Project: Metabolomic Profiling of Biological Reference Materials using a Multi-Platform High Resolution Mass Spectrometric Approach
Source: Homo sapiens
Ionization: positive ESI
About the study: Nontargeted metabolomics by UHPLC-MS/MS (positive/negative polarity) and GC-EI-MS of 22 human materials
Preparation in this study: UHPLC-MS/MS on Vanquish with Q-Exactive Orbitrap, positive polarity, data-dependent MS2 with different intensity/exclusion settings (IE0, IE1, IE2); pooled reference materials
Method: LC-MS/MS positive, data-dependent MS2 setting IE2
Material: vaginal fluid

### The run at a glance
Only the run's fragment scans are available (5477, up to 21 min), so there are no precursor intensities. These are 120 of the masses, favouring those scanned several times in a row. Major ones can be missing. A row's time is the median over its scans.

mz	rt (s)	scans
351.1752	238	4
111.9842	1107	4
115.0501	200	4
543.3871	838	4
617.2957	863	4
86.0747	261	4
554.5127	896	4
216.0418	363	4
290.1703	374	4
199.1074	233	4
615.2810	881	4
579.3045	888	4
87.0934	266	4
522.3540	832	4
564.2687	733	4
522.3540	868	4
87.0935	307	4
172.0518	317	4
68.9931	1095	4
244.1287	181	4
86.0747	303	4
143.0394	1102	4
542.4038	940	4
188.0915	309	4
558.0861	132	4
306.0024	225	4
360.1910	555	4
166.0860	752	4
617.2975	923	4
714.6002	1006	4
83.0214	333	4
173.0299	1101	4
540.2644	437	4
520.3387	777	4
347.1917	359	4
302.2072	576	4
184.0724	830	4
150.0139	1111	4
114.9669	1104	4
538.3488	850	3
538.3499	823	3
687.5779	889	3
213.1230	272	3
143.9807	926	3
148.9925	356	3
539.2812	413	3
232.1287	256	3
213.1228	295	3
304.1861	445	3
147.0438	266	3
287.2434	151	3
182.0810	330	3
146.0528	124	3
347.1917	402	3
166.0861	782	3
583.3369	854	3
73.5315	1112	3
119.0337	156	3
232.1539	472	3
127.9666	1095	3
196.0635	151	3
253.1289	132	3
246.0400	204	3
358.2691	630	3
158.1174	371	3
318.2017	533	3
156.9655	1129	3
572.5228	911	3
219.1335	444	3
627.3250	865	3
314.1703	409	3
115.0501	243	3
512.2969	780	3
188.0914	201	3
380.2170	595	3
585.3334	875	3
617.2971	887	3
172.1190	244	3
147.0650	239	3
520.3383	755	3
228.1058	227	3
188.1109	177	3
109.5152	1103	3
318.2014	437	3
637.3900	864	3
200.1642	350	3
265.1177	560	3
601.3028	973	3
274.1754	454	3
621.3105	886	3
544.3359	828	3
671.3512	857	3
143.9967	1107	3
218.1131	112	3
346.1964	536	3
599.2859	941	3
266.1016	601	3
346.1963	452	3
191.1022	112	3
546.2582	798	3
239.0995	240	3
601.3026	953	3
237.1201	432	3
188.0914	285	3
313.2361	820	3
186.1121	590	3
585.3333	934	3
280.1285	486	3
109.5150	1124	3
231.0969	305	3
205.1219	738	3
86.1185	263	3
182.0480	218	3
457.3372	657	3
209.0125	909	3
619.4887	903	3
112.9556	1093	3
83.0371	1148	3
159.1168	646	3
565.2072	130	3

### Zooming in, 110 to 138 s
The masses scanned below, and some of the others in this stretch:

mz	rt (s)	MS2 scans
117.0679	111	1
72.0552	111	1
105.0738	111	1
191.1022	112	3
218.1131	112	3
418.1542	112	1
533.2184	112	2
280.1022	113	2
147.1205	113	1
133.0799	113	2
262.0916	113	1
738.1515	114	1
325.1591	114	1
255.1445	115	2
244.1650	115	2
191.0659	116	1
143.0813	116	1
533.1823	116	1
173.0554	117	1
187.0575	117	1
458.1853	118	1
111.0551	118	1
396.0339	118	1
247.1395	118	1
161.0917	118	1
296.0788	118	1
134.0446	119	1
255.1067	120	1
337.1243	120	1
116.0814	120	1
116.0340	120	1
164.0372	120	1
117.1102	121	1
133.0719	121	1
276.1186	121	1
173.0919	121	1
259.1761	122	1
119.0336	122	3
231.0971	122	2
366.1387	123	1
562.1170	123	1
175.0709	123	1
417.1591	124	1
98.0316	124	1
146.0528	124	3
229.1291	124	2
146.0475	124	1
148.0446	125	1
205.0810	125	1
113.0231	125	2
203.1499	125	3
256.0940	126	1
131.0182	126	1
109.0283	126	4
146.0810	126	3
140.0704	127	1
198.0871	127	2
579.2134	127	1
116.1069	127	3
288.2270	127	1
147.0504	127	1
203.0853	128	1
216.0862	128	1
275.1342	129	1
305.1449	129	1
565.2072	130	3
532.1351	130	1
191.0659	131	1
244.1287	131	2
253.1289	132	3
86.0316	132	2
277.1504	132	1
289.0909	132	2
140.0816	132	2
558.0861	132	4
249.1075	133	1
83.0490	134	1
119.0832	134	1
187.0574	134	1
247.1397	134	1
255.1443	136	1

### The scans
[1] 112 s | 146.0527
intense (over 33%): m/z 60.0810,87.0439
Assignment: Best ion formula, uncertain: C6H9O4+. What was isolated is the M+1 isotope of that ion. (p = 0.86)

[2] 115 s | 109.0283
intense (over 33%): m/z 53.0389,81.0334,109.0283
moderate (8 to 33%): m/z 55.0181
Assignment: Composition C6H5O2+; not identified further. (p = 1.00).
Peak formulas, by exact mass:
  53.0389 C4H5+
  55.0181 C3H3O+
  81.0334 C5H5O+
  109.0283 C6H5O2+ (precursor)

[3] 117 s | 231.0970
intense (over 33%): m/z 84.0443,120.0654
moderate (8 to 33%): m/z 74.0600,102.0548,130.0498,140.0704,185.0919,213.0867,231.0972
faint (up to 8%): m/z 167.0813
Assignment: Composition C9H15N2O5+; not identified further. (p = 1.00). Likely class: Carboxylic acids and derivatives.
Peak formulas, by exact mass:
  74.0600 C3H8NO+
  84.0443 C4H6NO+
  102.0548 C4H8NO2+
  120.0654 C4H10NO3+
  130.0498 C5H8NO3+
  140.0704 C7H10NO2+
  167.0813 C8H11N2O2+
  185.0919 C8H13N2O3+
  213.0867 C9H13N2O4+
  231.0972 C9H15N2O5+ (precursor)
Chance of each structure:
  CC(O)C(NC(=O)C1CCC(=O)N1)C(=O)O as [M+H]+: 0.25
  Glu-Thr, CC(O)C(NC(=O)C(N)CCC(=O)O)C(=O)O as [M+H-H2O]+: 0.20
  gamma-glutamylthreonine, CC(O)C(NC(=O)CCC(N)C(=O)O)C(=O)O as [M+H-H2O]+: 0.04
  not listed: 0.51

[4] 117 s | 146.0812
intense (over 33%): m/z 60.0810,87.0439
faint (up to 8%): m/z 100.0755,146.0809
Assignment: Likely formula C6H11NO3 ([M+H]+, ion C6H12NO3+). (p = 0.87).
Peak formulas, by exact mass:
  60.0810 C3H10N+
  87.0439 C4H7O2+
  100.0755 C5H10NO+
  146.0809 C6H12NO3+ (precursor)

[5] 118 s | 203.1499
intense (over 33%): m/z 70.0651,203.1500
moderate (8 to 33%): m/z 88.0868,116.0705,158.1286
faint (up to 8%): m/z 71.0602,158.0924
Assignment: [M+H]+ of C8H18N4O2; best candidate, uncertain: Symmetric dimethylarginine, CN=C(NC)NCCCC(N)C(=O)O. (p = 0.53). Likely class: Carboxylic acids and derivatives.
Peak formulas, by exact mass:
  70.0651 C4H8N+
  71.0602 C3H7N2+
  88.0868 C3H10N3+
  116.0705 C5H10NO2+
  158.0924 C6H12N3O2+
  158.1286 C7H16N3O+
  203.1500 C8H19N4O2+ (precursor)
Chance of each structure for C8H18N4O2 [M+H]+:
  Symmetric dimethylarginine, CN=C(NC)NCCCC(N)C(=O)O: 0.53
  N,N-dimethylarginine, [H]N=C(NCCCC(N)C(=O)O)N(C)C: 0.12
  not listed: 0.35

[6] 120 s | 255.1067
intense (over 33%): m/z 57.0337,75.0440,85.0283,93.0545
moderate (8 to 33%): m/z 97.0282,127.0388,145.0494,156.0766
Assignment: Likely formula C9H18O8 ([M+H]+, ion C9H19O8+). (p = 0.99).
Peak formulas, by exact mass:
  57.0337 C3H5O+
  75.0440 C3H7O2+
  85.0283 C4H5O2+
  93.0545 C3H9O3+
  97.0282 C5H5O2+
  127.0388 C6H7O3+
  145.0494 C6H9O4+
Chance of each structure for C9H18O8 [M+H]+:
  OCC(O)COC1OC(CO)C(O)C(O)C1O: 0.30
  2-(alpha-galactosyl)glycerol, OCC(CO)OC1OC(CO)C(O)C(O)C1O: 0.23
  OCC(CO)OC1(O)COC(CO)C(O)C1O: 0.05
  not listed: 0.42

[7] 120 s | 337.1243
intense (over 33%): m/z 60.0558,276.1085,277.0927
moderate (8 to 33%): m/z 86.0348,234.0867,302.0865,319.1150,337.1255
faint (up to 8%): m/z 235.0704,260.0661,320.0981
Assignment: Mass differences fit H2O to 319.1150. No formula scored well. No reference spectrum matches.

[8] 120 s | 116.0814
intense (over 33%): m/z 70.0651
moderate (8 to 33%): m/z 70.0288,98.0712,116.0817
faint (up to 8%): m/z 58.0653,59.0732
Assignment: Composition C4H10N3O+; not identified further.

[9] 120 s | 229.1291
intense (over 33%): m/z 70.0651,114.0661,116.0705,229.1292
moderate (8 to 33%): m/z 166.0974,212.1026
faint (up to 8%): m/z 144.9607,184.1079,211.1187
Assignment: [M+H]+ of N(delta)-(5-Methyl-4-oxo-2-imidazolin-2-yl)ornithine (C9H16N4O3); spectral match. CC1N=C(NCCCC(N)C(=O)O)NC1=O Alternative with the same formula: Cc1[nH]c(NCCCC(N)C(=O)O)nc1O. Belongs to Carboxylic acids and derivatives.
Peak formulas, by exact mass:
  70.0651 C4H8N+
  114.0661 C4H8N3O+
  116.0705 C5H10NO2+
  166.0974 C8H12N3O+
  184.1079 C8H14N3O2+
  211.1187 C9H15N4O2+
  212.1026 C9H14N3O3+
  229.1292 C9H17N4O3+ (precursor)

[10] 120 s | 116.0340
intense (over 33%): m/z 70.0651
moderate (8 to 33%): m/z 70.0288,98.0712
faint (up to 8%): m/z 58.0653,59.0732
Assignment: Composition C4H6NO3+; not identified further. Another ion of the same compound would help confirm this.

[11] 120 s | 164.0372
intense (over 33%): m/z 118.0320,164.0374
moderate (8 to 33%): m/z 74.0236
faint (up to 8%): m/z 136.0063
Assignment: Composition C5H10NO3S+; not identified further. (p = 1.00). Likely class: Carboxylic acids and derivatives.
Peak formulas, by exact mass:
  74.0236 C2H4NO2+
  118.0320 C4H8NOS+
  136.0063 C3H6NO3S+
  164.0374 C5H10NO3S+ (precursor)

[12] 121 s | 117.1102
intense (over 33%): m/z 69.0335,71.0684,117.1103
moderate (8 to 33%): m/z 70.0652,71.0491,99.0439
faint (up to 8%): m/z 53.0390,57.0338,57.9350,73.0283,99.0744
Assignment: Composition C6H14NO+; not identified further. What was isolated is the M+1 isotope of that ion.

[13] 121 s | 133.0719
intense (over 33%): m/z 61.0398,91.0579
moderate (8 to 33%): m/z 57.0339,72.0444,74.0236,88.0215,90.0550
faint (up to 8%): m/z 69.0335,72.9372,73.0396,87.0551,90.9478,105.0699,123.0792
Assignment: Best ion formula, uncertain: C3H9N4O2+. (p = 0.63).
Peak formulas, by exact mass:
  73.0396 C2H5N2O+
  74.0236 C2H4NO2+
Chance of each structure for C3H8N4O2 [M+H]+:
  N-methyl-N-[[methyl(nitroso)amino]methyl]nitrous amide, CN(CN(C)N=O)N=O: 0.11
  not listed: 0.89

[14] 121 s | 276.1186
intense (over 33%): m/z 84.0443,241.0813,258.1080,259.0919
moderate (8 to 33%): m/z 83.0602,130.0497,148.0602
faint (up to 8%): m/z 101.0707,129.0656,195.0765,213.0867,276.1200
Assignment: [M+H]+ of C10H17N3O6; a weak lead is Gln-Glu, NC(=O)CCC(N)C(=O)NC(CCC(=O)O)C(=O)O or something close to it. (p = 0.54). Likely class: Carboxylic acids and derivatives.
Peak formulas, by exact mass:
  83.0602 C4H7N2+
  84.0443 C4H6NO+
  101.0707 C4H9N2O+
  129.0656 C5H9N2O2+
  130.0497 C5H8NO3+
  148.0602 C5H10NO4+
  195.0765 C9H11N2O3+
  213.0867 C9H13N2O4+
  241.0813 C10H13N2O5+
  258.1080 C10H16N3O5+
  259.0919 C10H15N2O6+
  276.1200 C10H18N3O6+ (precursor)

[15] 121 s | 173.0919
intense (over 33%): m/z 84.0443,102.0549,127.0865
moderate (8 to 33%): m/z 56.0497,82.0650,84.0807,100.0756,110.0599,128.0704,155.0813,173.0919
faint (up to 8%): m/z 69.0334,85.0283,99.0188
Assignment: Composition C7H13N2O3+; not identified further. (p = 0.99).
Peak formulas, by exact mass:
  56.0497 C3H6N+
  69.0334 C4H5O+
  82.0650 C5H8N+
  84.0443 C4H6NO+
  84.0807 C5H10N+
  85.0283 C4H5O2+
  99.0188 C3H3N2O2+
  100.0756 C5H10NO+
  102.0549 C4H8NO2+
  110.0599 C6H8NO+
  127.0865 C6H11N2O+
  128.0704 C6H10NO2+
  155.0813 C7H11N2O2+
  173.0919 C7H13N2O3+ (precursor)

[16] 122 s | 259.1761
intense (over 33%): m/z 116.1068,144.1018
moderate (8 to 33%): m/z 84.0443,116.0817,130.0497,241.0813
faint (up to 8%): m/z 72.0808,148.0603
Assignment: Best ion formula, uncertain: C11H23N4O3+. (p = 0.51).
Peak formulas, by exact mass:
  72.0808 C4H10N+
  84.0443 C4H6NO+
  116.0817 C4H10N3O+
  116.1068 C6H14NO+
  130.0497 C5H8NO3+
  144.1018 C7H14NO2+

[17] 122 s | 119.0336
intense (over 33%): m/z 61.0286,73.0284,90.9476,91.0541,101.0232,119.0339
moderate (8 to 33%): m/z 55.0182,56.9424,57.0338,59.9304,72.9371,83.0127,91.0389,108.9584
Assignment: Likely formula C4H6O4 ([M+H]+, ion C4H7O4+). (p = 0.94).
Peak formulas, by exact mass:
  55.0182 C3H3O+
  57.0338 C3H5O+
  61.0286 C2H5O2+
  73.0284 C3H5O2+
  83.0127 C4H3O2+
  91.0389 C3H7O3+
  101.0232 C4H5O3+
  119.0339 C4H7O4+ (precursor)
Chance of each structure for C4H6O4 [M+H]+:
  Erythronolactone, O=C1OCC(O)C1O: 0.24
  3-hydroxy-4-(hydroxymethyl)oxetan-2-one, O=C1OC(CO)C1O: 0.06
  Methylmalonic acid, CC(C(=O)O)C(=O)O: 0.05
  not listed: 0.65

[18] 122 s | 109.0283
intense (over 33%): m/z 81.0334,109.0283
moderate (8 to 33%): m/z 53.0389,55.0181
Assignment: Composition C6H5O2+; not identified further. (p = 1.00).
Peak formulas, by exact mass:
  53.0389 C4H5+
  55.0181 C3H3O+
  81.0334 C5H5O+
  109.0283 C6H5O2+ (precursor)

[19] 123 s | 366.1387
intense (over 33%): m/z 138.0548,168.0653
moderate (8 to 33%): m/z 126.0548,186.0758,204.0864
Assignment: C14H25NO11, seen as [M+H-H2O]+. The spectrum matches Gal.beta.1-4GlcNAc, C1(OC2C(CO)OC(O)C(NC(C)=O)C2O)OC(CO)C(O)C(O)C1O (MSI level 2). Isomers are not excluded. Belongs to Organooxygen compounds.
Peak formulas, by exact mass:
  126.0548 C6H8NO2+
  138.0548 C7H8NO2+
  168.0653 C8H10NO3+
  186.0758 C8H12NO4+
  204.0864 C8H14NO5+

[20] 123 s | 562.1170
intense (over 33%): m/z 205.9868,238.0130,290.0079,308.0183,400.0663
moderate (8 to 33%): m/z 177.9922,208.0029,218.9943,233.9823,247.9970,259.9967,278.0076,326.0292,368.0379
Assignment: Mass differences fit C6H10O5 to 400.0663, C12H20O10 to 238.0130. No formula scored well. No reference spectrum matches.

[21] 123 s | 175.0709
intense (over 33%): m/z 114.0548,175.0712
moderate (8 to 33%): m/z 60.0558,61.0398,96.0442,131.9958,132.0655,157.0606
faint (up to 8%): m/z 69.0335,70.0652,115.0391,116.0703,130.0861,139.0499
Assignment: Likely formula C6H10N2O4 ([M+H]+, ion C6H11N2O4+). (p = 0.76).
Peak formulas, by exact mass:
  69.0335 C4H5O+
  70.0652 C4H8N+
  96.0442 C5H6NO+
  114.0548 C5H8NO2+
  115.0391 C5H7O3+
  116.0703 C5H10NO2+
  132.0655 C5H10NO3+
  139.0499 C6H7N2O2+
  157.0606 C6H9N2O3+
  175.0712 C6H11N2O4+ (precursor)
Chance of each structure for C6H10N2O4 [M+H]+:
  NC1=NC2OC(CO)C(O)C2O1: 0.06
  O=C1NC2OC(CO)C(O)C2N1: 0.06
  not listed: 0.88

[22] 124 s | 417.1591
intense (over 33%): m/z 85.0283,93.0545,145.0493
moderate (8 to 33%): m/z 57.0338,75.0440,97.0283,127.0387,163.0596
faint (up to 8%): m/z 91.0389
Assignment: Likely formula C15H28O13 ([M+H]+, ion C15H29O13+). (p = 0.95). Likely class: Glycerolipids.
Peak formulas, by exact mass:
  57.0338 C3H5O+
  75.0440 C3H7O2+
  85.0283 C4H5O2+
  91.0389 C3H7O3+
  93.0545 C3H9O3+
  97.0283 C5H5O2+
  127.0387 C6H7O3+
  145.0493 C6H9O4+
  163.0596 C6H11O5+

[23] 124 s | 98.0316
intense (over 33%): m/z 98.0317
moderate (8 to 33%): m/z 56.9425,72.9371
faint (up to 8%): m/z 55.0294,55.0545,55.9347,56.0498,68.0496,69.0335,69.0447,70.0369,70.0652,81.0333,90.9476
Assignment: Mass differences fit CO to 70.0369. No formula scored well. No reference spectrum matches.

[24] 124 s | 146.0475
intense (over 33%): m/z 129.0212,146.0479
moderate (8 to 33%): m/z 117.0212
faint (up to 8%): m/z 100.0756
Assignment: Likely formula C5H8ClN3 ([M+H]+, ion C5H9ClN3+). (p = 0.98).
Peak formulas, by exact mass:
  117.0212 C4H6ClN2+
  129.0212 C5H6ClN2+
  146.0479 C5H9ClN3+ (precursor)
Chance of each structure for C5H8ClN3 [M+H]+:
  2-(4-chloro-1H-imidazol-5-yl)ethanamine, NCCc1[nH]cnc1Cl: 0.13
  not listed: 0.87

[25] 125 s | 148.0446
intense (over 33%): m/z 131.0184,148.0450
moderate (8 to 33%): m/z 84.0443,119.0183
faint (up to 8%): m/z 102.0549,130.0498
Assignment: Best ion formula, uncertain: C5H9ClN3+. What was isolated is the M+2 isotope of that ion.

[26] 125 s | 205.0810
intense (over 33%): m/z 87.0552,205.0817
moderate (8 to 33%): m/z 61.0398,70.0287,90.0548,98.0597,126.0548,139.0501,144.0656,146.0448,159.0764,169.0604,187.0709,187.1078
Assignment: Best ion formula, uncertain: C7H13N2O5+. (p = 0.89).
Peak formulas, by exact mass:
  70.0287 C3H4NO+
  87.0552 C3H7N2O+
  90.0548 C3H8NO2+
  98.0597 C5H8NO+
  126.0548 C6H8NO2+
  139.0501 C6H7N2O2+
  144.0656 C6H10NO3+
  146.0448 C5H8NO4+
  159.0764 C6H11N2O3+
  169.0604 C7H9N2O3+
  187.0709 C7H11N2O4+
  205.0817 C7H13N2O5+ (precursor)
Chance of each structure for C7H14N2O6 [M+H-H2O]+:
  Antibiotic SF 1933, NC(=O)NC(C=O)C(O)C(O)C(O)CO: 0.10
  not listed: 0.90

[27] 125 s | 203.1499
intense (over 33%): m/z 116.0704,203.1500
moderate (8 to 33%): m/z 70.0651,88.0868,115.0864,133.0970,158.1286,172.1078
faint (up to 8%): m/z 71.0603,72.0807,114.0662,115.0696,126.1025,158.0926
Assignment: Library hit: Symmetric dimethylarginine; C8H18N4O2; [M+H]+; CN=C(NC)NCCCC(N)C(=O)O. Ambiguous: N,N-dimethylarginine (CN(C)C(N)=NCCCC(N)C(=O)O) fits too. Class: Organic acids and derivatives / Carboxylic acids and derivatives.
Peak formulas, by exact mass:
  70.0651 C4H8N+
  71.0603 C3H7N2+
  72.0807 C4H10N+
  88.0868 C3H10N3+
  115.0864 C5H11N2O+
  116.0704 C5H10NO2+
  126.1025 C6H12N3+
  133.0970 C5H13N2O2+
  158.1286 C7H16N3O+
  172.1078 C7H14N3O2+
  203.1500 C8H19N4O2+ (precursor)

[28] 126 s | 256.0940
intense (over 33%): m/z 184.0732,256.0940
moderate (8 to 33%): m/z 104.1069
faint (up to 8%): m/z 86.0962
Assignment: Best ion formula, uncertain: C8H19NO6P+. (p = 0.74).
Peak formulas, by exact mass:
  86.0962 C5H12N+
  104.1069 C5H14NO+
  184.0732 C5H15NO4P+
  256.0940 C8H19NO6P+ (precursor)
Chance of each structure:
  C[N+](C)(C)CCOP(=O)([O-])OCC(=O)CO as [M+H]+ (in silico): 0.11
  C[N+](C)(C)CCOP(=O)(O)OCCOC=O as [M+H]+: 0.03
  not listed: 0.86

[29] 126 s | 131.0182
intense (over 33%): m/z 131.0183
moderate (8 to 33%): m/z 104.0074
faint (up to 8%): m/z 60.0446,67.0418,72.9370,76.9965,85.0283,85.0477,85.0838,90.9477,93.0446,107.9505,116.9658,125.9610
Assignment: Mass differences fit HCN to 104.0074. Small ions: 60.0446 C2H6NO+. No formula scored well. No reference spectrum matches.

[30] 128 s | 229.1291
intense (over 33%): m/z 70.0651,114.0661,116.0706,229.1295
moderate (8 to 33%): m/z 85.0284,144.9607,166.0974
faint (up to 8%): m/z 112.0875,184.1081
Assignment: Neutral formula C9H16N4O3 ([M+H]+); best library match N(delta)-(5-Methyl-4-oxo-2-imidazolin-2-yl)ornithine, SMILES CC1N=C(NCCCC(N)C(=O)O)NC1=O. Could also be Cc1[nH]c(NCCCC(N)C(=O)O)nc1O. Compound class: Organic acids and derivatives / Carboxylic acids and derivatives.
Peak formulas, by exact mass:
  70.0651 C4H8N+
  114.0661 C4H8N3O+
  116.0706 C5H10NO2+
  166.0974 C8H12N3O+
  184.1081 C8H14N3O2+
  229.1295 C9H17N4O3+ (precursor)

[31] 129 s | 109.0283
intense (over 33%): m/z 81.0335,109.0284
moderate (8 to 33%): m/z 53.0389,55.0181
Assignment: Composition C6H5O2+; not identified further. (p = 1.00).
Peak formulas, by exact mass:
  53.0389 C4H5+
  55.0181 C3H3O+
  81.0335 C5H5O+
  109.0284 C6H5O2+ (precursor)

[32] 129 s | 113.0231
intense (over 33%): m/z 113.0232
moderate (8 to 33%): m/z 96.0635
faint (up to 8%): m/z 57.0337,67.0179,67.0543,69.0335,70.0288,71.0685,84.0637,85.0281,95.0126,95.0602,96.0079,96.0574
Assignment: Likely formula C5H4O3 ([M+H]+, ion C5H5O3+).

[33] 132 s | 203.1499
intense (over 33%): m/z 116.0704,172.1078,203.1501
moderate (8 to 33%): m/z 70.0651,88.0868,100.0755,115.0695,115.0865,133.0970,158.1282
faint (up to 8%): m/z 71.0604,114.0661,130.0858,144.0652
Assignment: C8H18N4O2, [M+H]+: Symmetric dimethylarginine or an isomer (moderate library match). C(CCNC(=NC)NC)C(N)C(=O)O Could also be N,N-dimethylarginine (CN(C)C(N)=NCCCC(N)C(=O)O). Belongs to Organic acids and derivatives > Carboxylic acids and derivatives.
Peak formulas, by exact mass:
  70.0651 C4H8N+
  71.0604 C3H7N2+
  88.0868 C3H10N3+
  115.0865 C5H11N2O+
  116.0704 C5H10NO2+
  133.0970 C5H13N2O2+
  158.1282 C7H16N3O+
  172.1078 C7H14N3O2+
  203.1501 C8H19N4O2+ (precursor)

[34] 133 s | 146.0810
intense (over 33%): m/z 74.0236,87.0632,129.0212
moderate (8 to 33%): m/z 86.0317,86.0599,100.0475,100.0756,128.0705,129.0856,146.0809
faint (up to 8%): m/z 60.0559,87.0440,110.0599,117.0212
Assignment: Likely formula C6H11NO3 ([M+H]+, ion C6H12NO3+).

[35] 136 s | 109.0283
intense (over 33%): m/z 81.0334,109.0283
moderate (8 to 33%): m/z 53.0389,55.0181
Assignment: Composition C6H5O2+; not identified further. (p = 1.00).
Peak formulas, by exact mass:
  53.0389 C4H5+
  55.0181 C3H3O+
  81.0334 C5H5O+
  109.0283 C6H5O2+ (precursor)

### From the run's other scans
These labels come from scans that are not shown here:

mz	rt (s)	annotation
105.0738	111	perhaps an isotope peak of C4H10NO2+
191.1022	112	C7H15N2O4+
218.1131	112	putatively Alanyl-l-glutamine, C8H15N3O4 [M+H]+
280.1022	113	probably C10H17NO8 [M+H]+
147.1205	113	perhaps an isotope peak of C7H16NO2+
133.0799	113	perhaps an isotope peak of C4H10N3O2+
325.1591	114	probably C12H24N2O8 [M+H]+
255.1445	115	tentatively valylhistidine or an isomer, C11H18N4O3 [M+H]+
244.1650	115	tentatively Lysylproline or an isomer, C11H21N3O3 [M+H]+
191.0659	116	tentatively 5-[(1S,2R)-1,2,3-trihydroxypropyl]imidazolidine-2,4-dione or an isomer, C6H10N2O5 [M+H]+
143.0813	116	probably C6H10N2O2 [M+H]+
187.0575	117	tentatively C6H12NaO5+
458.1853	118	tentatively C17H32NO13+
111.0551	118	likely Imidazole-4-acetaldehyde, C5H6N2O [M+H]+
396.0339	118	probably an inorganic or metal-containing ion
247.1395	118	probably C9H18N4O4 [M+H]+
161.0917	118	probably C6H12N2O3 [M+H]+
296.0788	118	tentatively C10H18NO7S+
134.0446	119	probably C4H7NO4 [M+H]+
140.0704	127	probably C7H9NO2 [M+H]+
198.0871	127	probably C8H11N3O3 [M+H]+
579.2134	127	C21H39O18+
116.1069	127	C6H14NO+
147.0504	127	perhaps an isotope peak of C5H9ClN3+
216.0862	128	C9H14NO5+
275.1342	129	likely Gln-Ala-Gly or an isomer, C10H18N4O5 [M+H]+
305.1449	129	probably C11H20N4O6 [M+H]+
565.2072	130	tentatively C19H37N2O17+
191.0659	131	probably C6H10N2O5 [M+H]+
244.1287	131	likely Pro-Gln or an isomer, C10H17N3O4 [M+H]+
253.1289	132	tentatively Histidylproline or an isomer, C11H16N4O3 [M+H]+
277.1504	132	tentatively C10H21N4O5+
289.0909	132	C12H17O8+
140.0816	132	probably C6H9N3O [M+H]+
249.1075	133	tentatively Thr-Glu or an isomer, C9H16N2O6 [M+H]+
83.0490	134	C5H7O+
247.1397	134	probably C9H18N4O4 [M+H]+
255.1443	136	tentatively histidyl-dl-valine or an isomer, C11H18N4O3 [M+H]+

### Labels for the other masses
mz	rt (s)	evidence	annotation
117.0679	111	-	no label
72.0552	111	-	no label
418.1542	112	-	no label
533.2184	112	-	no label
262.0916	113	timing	probably [M+H-H2O]+ of the molecule that gives 280.1022 (C10H17NO8)
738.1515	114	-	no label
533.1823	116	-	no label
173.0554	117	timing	probably [M+H-H2O]+ of the molecule that gives 191.0659 (C6H10N2O5)
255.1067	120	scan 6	probably C9H18O8 [M+H]+
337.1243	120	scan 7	no label
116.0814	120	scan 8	probably C4H10N3O+
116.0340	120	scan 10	probably C4H6NO3+
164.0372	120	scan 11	C5H10NO3S+
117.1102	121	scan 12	perhaps an isotope peak of C6H14NO+
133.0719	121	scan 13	tentatively C3H9N4O2+
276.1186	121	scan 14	tentatively Gln-Glu or an isomer, C10H17N3O6 [M+H]+
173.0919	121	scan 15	C7H13N2O3+
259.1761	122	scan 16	tentatively C11H23N4O3+
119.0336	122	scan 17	probably C4H6O4 [M+H]+
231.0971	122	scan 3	C9H15N2O5+
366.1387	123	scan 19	putatively Gal.beta.1-4GlcNAc or an isomer, C14H25NO11 [M+H-H2O]+
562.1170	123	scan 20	no label
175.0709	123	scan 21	probably C6H10N2O4 [M+H]+
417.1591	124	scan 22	probably C15H28O13 [M+H]+
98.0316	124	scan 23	no label
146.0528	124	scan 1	perhaps an isotope peak of C6H9O4+
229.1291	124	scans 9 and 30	putatively N(delta)-(5-Methyl-4-oxo-2-imidazolin-2-yl)ornithine or an isomer, C9H16N4O3 [M+H]+
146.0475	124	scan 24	probably C5H8ClN3 [M+H]+
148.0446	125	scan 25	perhaps an isotope peak of C5H9ClN3+
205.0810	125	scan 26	tentatively C7H13N2O5+
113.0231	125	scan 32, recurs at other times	probably C5H4O3 [M+H]+ (perhaps background, or a peak's tail)
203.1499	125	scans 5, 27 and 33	putatively Symmetric dimethylarginine or an isomer, C8H18N4O2 [M+H]+
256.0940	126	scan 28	tentatively C8H19NO6P+
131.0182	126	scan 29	no label
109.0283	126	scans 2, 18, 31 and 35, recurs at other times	C6H5O2+ (perhaps background, or a peak's tail)
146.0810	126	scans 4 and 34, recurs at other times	probably C6H11NO3 [M+H]+ (perhaps background, or a peak's tail)
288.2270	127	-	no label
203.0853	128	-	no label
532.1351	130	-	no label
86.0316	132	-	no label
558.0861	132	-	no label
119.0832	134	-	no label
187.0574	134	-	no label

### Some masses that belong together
- At 113 s, 2 masses probably come from one molecule, C10H17NO8: 280.1022 [M+H]+ and 262.0916 [M+H-H2O]+.
- At 116 s, 2 masses probably come from one molecule, tentatively 5-[(1S,2R)-1,2,3-trihydroxypropyl]imidazolidine-2,4-dione or an isomer (C6H10N2O5): 191.0659 [M+H]+ and 173.0554 [M+H-H2O]+.